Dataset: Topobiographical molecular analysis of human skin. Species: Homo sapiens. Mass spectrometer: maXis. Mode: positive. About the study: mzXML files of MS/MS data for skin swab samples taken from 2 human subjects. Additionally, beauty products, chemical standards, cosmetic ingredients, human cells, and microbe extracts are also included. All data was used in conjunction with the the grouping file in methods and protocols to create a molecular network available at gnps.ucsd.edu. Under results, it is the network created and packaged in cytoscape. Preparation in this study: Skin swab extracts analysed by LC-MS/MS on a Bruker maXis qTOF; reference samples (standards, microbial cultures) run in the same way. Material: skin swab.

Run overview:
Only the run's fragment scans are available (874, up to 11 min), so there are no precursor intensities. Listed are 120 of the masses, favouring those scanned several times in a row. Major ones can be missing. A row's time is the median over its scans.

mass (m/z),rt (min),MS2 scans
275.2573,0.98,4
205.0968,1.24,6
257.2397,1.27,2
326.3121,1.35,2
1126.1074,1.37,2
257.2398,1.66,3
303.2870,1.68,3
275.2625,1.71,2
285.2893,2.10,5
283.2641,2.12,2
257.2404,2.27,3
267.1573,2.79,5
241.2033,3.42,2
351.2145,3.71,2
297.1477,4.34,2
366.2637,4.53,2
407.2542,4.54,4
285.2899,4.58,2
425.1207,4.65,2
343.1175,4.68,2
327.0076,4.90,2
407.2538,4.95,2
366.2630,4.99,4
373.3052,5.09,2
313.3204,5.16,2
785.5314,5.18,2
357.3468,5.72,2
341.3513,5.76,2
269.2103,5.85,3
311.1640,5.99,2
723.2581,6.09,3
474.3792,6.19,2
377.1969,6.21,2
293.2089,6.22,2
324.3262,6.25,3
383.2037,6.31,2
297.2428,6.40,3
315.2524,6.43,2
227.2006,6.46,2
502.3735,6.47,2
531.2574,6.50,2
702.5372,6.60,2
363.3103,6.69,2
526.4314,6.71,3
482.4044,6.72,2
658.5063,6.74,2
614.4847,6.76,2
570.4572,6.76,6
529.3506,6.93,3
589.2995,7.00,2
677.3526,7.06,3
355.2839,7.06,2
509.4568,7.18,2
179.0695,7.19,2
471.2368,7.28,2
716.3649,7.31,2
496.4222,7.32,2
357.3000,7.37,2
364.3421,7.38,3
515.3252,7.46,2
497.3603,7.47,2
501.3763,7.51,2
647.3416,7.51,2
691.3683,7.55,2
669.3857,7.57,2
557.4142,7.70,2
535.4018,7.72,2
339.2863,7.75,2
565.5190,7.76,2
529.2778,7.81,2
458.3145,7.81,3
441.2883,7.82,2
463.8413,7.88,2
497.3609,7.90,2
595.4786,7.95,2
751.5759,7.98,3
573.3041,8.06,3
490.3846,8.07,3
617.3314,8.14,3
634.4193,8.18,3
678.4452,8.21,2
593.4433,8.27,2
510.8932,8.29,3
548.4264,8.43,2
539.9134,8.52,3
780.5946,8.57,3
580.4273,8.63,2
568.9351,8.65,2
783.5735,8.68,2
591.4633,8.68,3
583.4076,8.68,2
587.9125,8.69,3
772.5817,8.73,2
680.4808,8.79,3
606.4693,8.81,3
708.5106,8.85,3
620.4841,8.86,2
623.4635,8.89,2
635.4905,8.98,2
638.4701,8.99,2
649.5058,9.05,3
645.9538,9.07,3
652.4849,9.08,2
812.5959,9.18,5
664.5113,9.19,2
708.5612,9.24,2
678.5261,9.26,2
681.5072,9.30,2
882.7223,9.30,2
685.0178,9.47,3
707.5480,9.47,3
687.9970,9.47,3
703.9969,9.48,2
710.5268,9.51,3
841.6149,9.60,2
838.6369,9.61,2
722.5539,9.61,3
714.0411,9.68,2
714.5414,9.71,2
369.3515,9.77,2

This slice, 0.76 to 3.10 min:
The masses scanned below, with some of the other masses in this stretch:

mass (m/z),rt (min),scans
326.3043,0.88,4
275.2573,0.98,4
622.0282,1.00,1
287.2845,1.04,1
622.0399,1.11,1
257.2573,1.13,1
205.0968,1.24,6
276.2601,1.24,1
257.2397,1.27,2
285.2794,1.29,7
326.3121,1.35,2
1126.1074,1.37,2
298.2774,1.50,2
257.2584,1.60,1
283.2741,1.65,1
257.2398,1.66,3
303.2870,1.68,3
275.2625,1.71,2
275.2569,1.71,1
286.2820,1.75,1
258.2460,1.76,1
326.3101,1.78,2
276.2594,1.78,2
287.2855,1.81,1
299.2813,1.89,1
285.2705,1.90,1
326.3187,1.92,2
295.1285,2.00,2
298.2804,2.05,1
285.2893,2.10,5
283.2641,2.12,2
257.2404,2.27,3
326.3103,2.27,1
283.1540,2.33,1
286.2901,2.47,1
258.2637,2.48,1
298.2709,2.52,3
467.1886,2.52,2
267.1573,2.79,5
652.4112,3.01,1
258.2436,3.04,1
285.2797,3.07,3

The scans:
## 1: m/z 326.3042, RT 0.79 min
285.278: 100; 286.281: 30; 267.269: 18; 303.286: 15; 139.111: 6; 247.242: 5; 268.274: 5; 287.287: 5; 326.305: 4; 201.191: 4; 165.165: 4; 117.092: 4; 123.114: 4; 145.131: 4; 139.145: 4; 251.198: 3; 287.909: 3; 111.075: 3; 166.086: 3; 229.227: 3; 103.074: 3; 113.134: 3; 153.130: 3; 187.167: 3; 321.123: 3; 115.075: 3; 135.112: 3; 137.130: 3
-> Tentative composition C20H40NO2+. A better scan would help confirm this.
Assigned peaks: 326.305 precursor | 285.278 C18H37O2+ (C2H3N lost) | 267.269 C18H35O+ (C2H5NO lost) | 247.242 C18H31+ | 139.111 C9H15O+

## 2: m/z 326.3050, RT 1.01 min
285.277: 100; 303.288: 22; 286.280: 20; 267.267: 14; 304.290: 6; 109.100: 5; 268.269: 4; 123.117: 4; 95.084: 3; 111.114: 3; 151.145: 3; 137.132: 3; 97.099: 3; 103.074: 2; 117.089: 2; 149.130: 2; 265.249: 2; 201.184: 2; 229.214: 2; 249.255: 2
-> Tentative composition C20H40NO2+. A better scan would help confirm this.
Structure candidates for C20H36O2 [M+NH4]+, most likely first: Sclareol, C=CC(C)(O)CCC1C(C)(O)CCC2C(C)(C)CCCC21C 25% | something else 75%
Assigned peaks: 285.277 C18H37O2+ (C2H3N lost) | 267.267 C18H35O+ (C2H5NO lost) | 123.117 C9H15+ | 109.100 C8H13+

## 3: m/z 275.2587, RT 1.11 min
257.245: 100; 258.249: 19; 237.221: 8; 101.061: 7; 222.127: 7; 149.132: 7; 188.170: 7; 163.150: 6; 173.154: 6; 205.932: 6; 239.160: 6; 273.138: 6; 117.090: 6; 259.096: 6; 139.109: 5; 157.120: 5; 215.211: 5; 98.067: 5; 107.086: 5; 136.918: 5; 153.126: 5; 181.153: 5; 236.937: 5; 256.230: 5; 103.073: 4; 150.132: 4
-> Tentative composition C16H35O3+. This ion alone may not settle the call.
Assigned peaks: 257.245 C16H33O2+ (H2O lost) | 173.154 C10H21O2+ | 149.132 C11H17+ | 117.090 C6H13O2+ | 107.086 C8H11+ | 101.061 C5H9O2+

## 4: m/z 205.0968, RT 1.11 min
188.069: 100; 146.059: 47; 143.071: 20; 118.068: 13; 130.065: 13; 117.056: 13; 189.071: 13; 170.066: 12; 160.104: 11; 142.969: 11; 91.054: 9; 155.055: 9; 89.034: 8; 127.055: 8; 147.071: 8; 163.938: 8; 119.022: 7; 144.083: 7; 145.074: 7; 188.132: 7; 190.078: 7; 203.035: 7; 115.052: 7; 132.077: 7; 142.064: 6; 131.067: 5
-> C11H13N2O2+; most likely C11H12N2O2 as [M+H]+. No structure assigned.
Structure candidates for C11H12N2O2 [M+H]+, most likely first: Tryptophan, NC(Cc1c[nH]c2ccccc12)C(=O)O 34% | something else 66%
Assigned peaks: 188.069 C11H10NO2+ (NH3 lost) | 146.059 C9H8NO+ (C2H5NO lost) | 145.074 C9H9N2+ (C2H4O2 lost) | 142.064 C10H8N+ (CH5NO2 lost) | 130.065 C9H8N+ (C2H5NO2 lost) | 127.055 C10H7+ (CH6N2O2 lost) | 115.052 C9H7+ (C2H6N2O2 lost) | 91.054 C7H7+ | 89.034 C2H5N2O2+

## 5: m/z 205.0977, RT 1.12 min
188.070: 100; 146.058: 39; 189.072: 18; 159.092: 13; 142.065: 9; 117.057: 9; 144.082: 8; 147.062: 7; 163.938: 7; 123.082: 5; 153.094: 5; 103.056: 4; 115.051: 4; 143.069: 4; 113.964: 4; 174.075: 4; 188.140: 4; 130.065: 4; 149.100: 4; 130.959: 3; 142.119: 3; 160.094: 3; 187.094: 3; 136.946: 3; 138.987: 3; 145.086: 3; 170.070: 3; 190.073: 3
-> [M+H]+ of C11H12N2O2, probably Tryptophan, NC(Cc1c[nH]c2ccccc12)C(=O)O.
Structure candidates for C11H12N2O2 [M+H]+, most likely first: Tryptophan, NC(Cc1c[nH]c2ccccc12)C(=O)O 81% | something else 19%
Assigned peaks: 188.070 C11H10NO2+ (NH3 lost) | 159.092 C10H11N2+ tryptophan immonium | 146.058 C9H8NO+ (C2H5NO lost) | 144.082 C10H10N+ (CH3NO2 lost) | 142.065 C10H8N+ (CH5NO2 lost) | 115.051 C4H7N2O2+ (C7H6 lost)

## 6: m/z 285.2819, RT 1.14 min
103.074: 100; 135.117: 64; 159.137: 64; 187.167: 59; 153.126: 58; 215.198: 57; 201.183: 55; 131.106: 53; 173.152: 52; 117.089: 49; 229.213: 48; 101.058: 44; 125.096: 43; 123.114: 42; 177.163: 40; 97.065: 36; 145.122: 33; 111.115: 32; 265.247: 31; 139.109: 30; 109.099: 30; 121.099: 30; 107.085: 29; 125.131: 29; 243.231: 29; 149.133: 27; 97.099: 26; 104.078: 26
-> Tentative composition C18H37O2+.
Assigned peaks: 243.231 C15H31O2+ (C3H6 lost) | 229.213 C14H29O2+ (C4H8 lost) | 215.198 C13H27O2+ (C5H10 lost) | 201.183 C12H25O2+ (C6H12 lost) | 187.167 C11H23O2+ (C7H14 lost) | 173.152 C10H21O2+ | 159.137 C9H19O2+ | 153.126 C10H17O+ | 149.133 C11H17+ | 145.122 C8H17O2+ | 135.117 C10H15+ | 131.106 C7H15O2+ | 125.131 C9H17+ | 125.096 C8H13O+ | 123.114 C9H15+ | 121.099 C9H13+ | 117.089 C6H13O2+ | 111.115 C8H15+ | 109.099 C8H13+ | 107.085 C8H11+ | 103.074 C5H11O2+ | 101.058 C5H9O2+ | 97.099 C7H13+ | 97.065 C6H9O+

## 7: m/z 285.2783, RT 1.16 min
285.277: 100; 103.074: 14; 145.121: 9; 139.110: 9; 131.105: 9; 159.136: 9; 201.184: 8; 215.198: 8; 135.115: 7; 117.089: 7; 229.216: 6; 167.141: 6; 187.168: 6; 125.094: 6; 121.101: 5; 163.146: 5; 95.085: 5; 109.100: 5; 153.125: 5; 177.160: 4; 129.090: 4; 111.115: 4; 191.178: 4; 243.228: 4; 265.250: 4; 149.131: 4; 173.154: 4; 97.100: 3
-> [M+H]+ of C18H36O2; a weak lead is Methyl heptadecanoate, CCCCCCCCCCCCCCCCC(=O)OC or something close to it. Class: Fatty Acyls.
Structure candidates for C18H36O2 [M+H]+, most likely first: Methyl heptadecanoate, CCCCCCCCCCCCCCCCC(=O)OC 7% | something else 93%
Assigned peaks: 285.277 precursor | 243.228 C15H31O2+ (C3H6 lost) | 229.216 C14H29O2+ (C4H8 lost) | 215.198 C13H27O2+ (C5H10 lost) | 201.184 C12H25O2+ (C6H12 lost) | 187.168 C11H23O2+ (C7H14 lost) | 173.154 C10H21O2+ | 159.136 C9H19O2+ | 153.125 C10H17O+ | 149.131 C11H17+ | 145.121 C8H17O2+ | 139.110 C9H15O+ | 135.115 C10H15+ | 131.105 C7H15O2+ | 129.090 C7H13O2+ | 125.094 C8H13O+ | 121.101 C9H13+ | 117.089 C6H13O2+ | 111.115 C8H15+ | 109.100 C8H13+ | 103.074 C5H11O2+ | 97.100 C7H13+ | 95.085 C7H11+

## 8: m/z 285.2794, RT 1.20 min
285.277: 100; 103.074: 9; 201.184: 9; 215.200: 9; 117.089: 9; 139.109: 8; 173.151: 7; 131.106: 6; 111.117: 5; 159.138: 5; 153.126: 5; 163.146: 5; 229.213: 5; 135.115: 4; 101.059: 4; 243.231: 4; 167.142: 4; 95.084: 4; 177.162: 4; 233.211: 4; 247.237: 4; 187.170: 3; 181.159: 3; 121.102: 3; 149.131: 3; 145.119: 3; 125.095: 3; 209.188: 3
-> C18H37O2+; most likely C18H36O2 as [M+H]+. No structure assigned. Class: Fatty Acyls.
Structure candidates for C18H36O2 [M+H]+, most likely first: stearic acid, CCCCCCCCCCCCCCCCCC(=O)O 8% | Methyl heptadecanoate, CCCCCCCCCCCCCCCCC(=O)OC 4% | something else 88%
Assigned peaks: 285.277 precursor | 243.231 C15H31O2+ (C3H6 lost) | 229.213 C14H29O2+ (C4H8 lost) | 215.200 C13H27O2+ (C5H10 lost) | 201.184 C12H25O2+ (C6H12 lost) | 173.151 C10H21O2+ | 159.138 C9H19O2+ | 153.126 C10H17O+ | 149.131 C11H17+ | 139.109 C9H15O+ | 135.115 C10H15+ | 131.106 C7H15O2+ | 125.095 C8H13O+ | 121.102 C9H13+ | 117.089 C6H13O2+ | 111.117 C8H15+ | 103.074 C5H11O2+ | 101.059 C5H9O2+ | 95.084 C7H11+

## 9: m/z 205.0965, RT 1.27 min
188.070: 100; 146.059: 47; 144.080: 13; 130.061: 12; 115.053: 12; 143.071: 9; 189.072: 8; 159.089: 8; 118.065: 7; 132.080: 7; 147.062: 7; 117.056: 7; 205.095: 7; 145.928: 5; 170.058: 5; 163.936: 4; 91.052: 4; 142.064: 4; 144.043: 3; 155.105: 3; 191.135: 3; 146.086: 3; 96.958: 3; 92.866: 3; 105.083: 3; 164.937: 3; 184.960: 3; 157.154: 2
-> [M+H]+ of C11H12N2O2, probably Tryptophan, NC(Cc1c[nH]c2ccccc12)C(=O)O.
Structure candidates for C11H12N2O2 [M+H]+, most likely first: Tryptophan, NC(Cc1c[nH]c2ccccc12)C(=O)O 81% | something else 19%
Assigned peaks: 205.095 precursor | 188.070 C11H10NO2+ (NH3 lost) | 170.058 C11H8NO+ (H2O + NH3 lost) | 159.089 C10H11N2+ tryptophan immonium | 146.059 C9H8NO+ (C2H5NO lost) | 144.080 C10H10N+ (CH3NO2 lost) | 132.080 C9H10N+ (*Cc1c[nH]c2ccccc12) | 118.065 C8H8N+ (*c1c[nH]c2ccccc12) | 115.053 C9H7+ (C2H6N2O2 lost) | 91.052 C7H7+

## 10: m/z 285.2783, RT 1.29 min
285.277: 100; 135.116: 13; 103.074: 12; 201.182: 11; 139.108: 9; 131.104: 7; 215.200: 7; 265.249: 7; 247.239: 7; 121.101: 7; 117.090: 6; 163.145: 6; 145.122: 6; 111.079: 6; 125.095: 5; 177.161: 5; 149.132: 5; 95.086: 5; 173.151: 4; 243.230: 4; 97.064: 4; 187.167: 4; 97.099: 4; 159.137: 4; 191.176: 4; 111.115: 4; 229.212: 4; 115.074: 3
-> C18H37O2+; most likely C18H36O2 as [M+H]+. No structure assigned.
Structure candidates for C18H36O2 [M+H]+, most likely first: stearic acid, CCCCCCCCCCCCCCCCCC(=O)O 8% | Methyl heptadecanoate, CCCCCCCCCCCCCCCCC(=O)OC 4% | something else 88%
Assigned peaks: 285.277 precursor | 243.230 C15H31O2+ (C3H6 lost) | 215.200 C13H27O2+ (C5H10 lost) | 201.182 C12H25O2+ (C6H12 lost) | 187.167 C11H23O2+ (C7H14 lost) | 173.151 C10H21O2+ | 159.137 C9H19O2+ | 149.132 C11H17+ | 145.122 C8H17O2+ | 135.116 C10H15+ | 131.104 C7H15O2+ | 125.095 C8H13O+ | 121.101 C9H13+ | 117.090 C6H13O2+ | 115.074 C6H11O2+ | 111.115 C8H15+ | 111.079 C7H11O+ | 103.074 C5H11O2+ | 97.064 C6H9O+ | 95.086 C7H11+

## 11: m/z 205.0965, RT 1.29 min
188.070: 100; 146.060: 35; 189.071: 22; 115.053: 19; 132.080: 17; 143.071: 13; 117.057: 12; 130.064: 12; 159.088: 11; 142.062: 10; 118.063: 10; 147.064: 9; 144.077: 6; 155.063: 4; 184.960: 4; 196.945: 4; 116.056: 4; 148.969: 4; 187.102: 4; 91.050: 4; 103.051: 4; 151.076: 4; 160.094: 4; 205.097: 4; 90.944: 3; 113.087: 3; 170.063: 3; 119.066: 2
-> [M+H]+ of C11H12N2O2, probably Tryptophan, NC(Cc1c[nH]c2ccccc12)C(=O)O. Class: Indoles and derivatives.
Structure candidates for C11H12N2O2 [M+H]+, most likely first: Tryptophan, NC(Cc1c[nH]c2ccccc12)C(=O)O 80% | something else 20%
Assigned peaks: 205.097 precursor | 188.070 C11H10NO2+ (NH3 lost) | 146.060 C9H8NO+ (C2H5NO lost) | 142.062 C10H8N+ (CH5NO2 lost) | 132.080 C9H10N+ (*Cc1c[nH]c2ccccc12) | 130.064 C9H8N+ indolylmethyl (quinolinium) | 118.063 C8H8N+ (*c1c[nH]c2ccccc12) | 115.053 C9H7+ (C2H6N2O2 lost)

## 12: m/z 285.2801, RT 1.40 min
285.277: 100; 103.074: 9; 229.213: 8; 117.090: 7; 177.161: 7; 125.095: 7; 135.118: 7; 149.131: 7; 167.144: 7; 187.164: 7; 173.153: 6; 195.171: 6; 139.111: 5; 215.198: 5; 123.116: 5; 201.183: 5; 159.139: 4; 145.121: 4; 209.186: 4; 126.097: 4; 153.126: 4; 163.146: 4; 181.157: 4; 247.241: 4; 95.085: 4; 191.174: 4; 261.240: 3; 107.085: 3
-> Tentative composition C18H37O2+. Class: Fatty Acyls.
Assigned peaks: 285.277 precursor | 229.213 C14H29O2+ (C4H8 lost) | 215.198 C13H27O2+ (C5H10 lost) | 201.183 C12H25O2+ (C6H12 lost) | 173.153 C10H21O2+ | 153.126 C10H17O+ | 149.131 C11H17+ | 145.121 C8H17O2+ | 139.111 C9H15O+ | 135.118 C10H15+ | 125.095 C8H13O+ | 123.116 C9H15+ | 117.090 C6H13O2+ | 107.085 C8H11+ | 103.074 C5H11O2+ | 95.085 C7H11+

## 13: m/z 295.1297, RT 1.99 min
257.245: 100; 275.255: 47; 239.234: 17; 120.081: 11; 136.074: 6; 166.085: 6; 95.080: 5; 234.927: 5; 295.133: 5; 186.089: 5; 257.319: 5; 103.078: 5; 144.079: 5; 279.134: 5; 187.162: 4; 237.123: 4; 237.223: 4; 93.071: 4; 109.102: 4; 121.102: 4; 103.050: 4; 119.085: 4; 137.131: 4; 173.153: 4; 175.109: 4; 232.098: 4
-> Tentative composition C14H19N2O5+. A better scan would help confirm this. Some main peaks are unassigned, so the spectrum may be mixed.

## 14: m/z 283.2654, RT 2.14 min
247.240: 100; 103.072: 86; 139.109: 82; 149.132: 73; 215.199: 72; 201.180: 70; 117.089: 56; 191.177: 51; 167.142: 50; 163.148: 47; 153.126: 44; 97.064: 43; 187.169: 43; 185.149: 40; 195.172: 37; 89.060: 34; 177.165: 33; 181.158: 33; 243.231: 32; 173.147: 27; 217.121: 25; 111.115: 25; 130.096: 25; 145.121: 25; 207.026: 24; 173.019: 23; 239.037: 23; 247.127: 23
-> Tentative composition C18H35O2+. A better scan would help confirm this.

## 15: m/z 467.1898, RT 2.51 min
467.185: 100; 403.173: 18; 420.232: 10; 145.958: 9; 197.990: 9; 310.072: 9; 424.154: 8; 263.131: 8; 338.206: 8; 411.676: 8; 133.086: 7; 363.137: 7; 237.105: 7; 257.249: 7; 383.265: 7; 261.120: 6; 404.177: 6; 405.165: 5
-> Tentative composition C21H32NaO10+. This ion alone may not settle the call.

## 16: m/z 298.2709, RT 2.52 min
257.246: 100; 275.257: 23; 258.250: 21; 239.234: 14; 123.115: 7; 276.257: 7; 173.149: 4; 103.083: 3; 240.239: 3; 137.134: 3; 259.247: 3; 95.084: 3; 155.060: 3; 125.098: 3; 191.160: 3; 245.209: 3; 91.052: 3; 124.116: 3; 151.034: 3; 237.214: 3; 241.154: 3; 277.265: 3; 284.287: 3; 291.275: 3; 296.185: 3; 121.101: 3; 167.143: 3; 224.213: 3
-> Tentative composition C18H36NO2+. A better scan would help confirm this.
Assigned peaks: 257.246 C16H33O2+ (C2H3N lost) | 239.234 C16H31O+ (C2H5NO lost) | 123.115 C9H15+

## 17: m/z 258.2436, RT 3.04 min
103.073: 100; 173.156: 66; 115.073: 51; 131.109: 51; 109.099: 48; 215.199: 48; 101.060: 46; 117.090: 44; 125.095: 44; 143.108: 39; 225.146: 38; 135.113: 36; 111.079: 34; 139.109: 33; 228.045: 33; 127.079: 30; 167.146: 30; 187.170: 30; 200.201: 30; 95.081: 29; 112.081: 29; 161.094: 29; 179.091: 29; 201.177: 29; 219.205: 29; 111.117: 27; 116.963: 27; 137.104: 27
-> Tentative composition C15H32NO2+.

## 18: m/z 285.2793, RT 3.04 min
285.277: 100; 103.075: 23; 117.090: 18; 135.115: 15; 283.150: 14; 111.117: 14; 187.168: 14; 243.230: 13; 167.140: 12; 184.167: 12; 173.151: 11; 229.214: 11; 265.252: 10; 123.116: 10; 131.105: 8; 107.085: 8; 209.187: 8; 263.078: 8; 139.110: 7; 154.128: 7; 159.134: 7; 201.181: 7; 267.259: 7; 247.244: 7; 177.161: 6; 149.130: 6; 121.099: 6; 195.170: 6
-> The ion is C18H37O2+.
Assigned peaks: 285.277 precursor | 243.230 C15H31O2+ (C3H6 lost) | 229.214 C14H29O2+ (C4H8 lost) | 201.181 C12H25O2+ (C6H12 lost) | 187.168 C11H23O2+ (C7H14 lost) | 173.151 C10H21O2+ | 149.130 C11H17+ | 139.110 C9H15O+ | 135.115 C10H15+ | 131.105 C7H15O2+ | 123.116 C9H15+ | 121.099 C9H13+ | 117.090 C6H13O2+ | 111.117 C8H15+ | 107.085 C8H11+ | 103.075 C5H11O2+

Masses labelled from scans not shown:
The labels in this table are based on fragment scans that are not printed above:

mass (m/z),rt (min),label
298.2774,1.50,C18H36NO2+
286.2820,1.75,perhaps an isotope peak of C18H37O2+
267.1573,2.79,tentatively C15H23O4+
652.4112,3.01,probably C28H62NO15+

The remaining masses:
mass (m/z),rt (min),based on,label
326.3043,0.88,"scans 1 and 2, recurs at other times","tentatively C20H40NO2+ (perhaps background, or a peak's tail)"
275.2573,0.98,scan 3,tentatively C16H35O3+
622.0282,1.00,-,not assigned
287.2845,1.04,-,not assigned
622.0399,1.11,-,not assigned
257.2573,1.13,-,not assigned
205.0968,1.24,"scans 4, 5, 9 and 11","likely Tryptophan, C11H12N2O2 [M+H]+"
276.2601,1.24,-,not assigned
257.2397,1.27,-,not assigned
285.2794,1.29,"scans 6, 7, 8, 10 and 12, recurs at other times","tentatively Methyl heptadecanoate or an isomer, C18H36O2 [M+H]+, often an added standard (perhaps background, or a peak's tail)"
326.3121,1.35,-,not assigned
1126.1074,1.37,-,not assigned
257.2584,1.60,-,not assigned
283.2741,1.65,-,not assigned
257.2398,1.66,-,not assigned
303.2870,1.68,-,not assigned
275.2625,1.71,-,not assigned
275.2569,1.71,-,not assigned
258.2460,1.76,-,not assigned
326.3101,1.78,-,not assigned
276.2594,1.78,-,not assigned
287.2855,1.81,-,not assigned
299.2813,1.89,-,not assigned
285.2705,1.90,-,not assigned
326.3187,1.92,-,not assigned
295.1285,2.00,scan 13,tentatively C14H19N2O5+ (the spectrum may be mixed)
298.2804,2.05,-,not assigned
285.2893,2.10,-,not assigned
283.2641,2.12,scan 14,tentatively C18H35O2+
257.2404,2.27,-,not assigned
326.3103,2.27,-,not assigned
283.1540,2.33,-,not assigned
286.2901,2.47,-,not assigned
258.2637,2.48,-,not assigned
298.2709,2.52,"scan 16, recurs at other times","tentatively C18H36NO2+ (perhaps background, or a peak's tail)"
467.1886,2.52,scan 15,tentatively C21H32NaO10+
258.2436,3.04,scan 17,tentatively C15H32NO2+
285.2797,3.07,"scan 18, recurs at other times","C18H37O2+ (perhaps background, or a peak's tail)"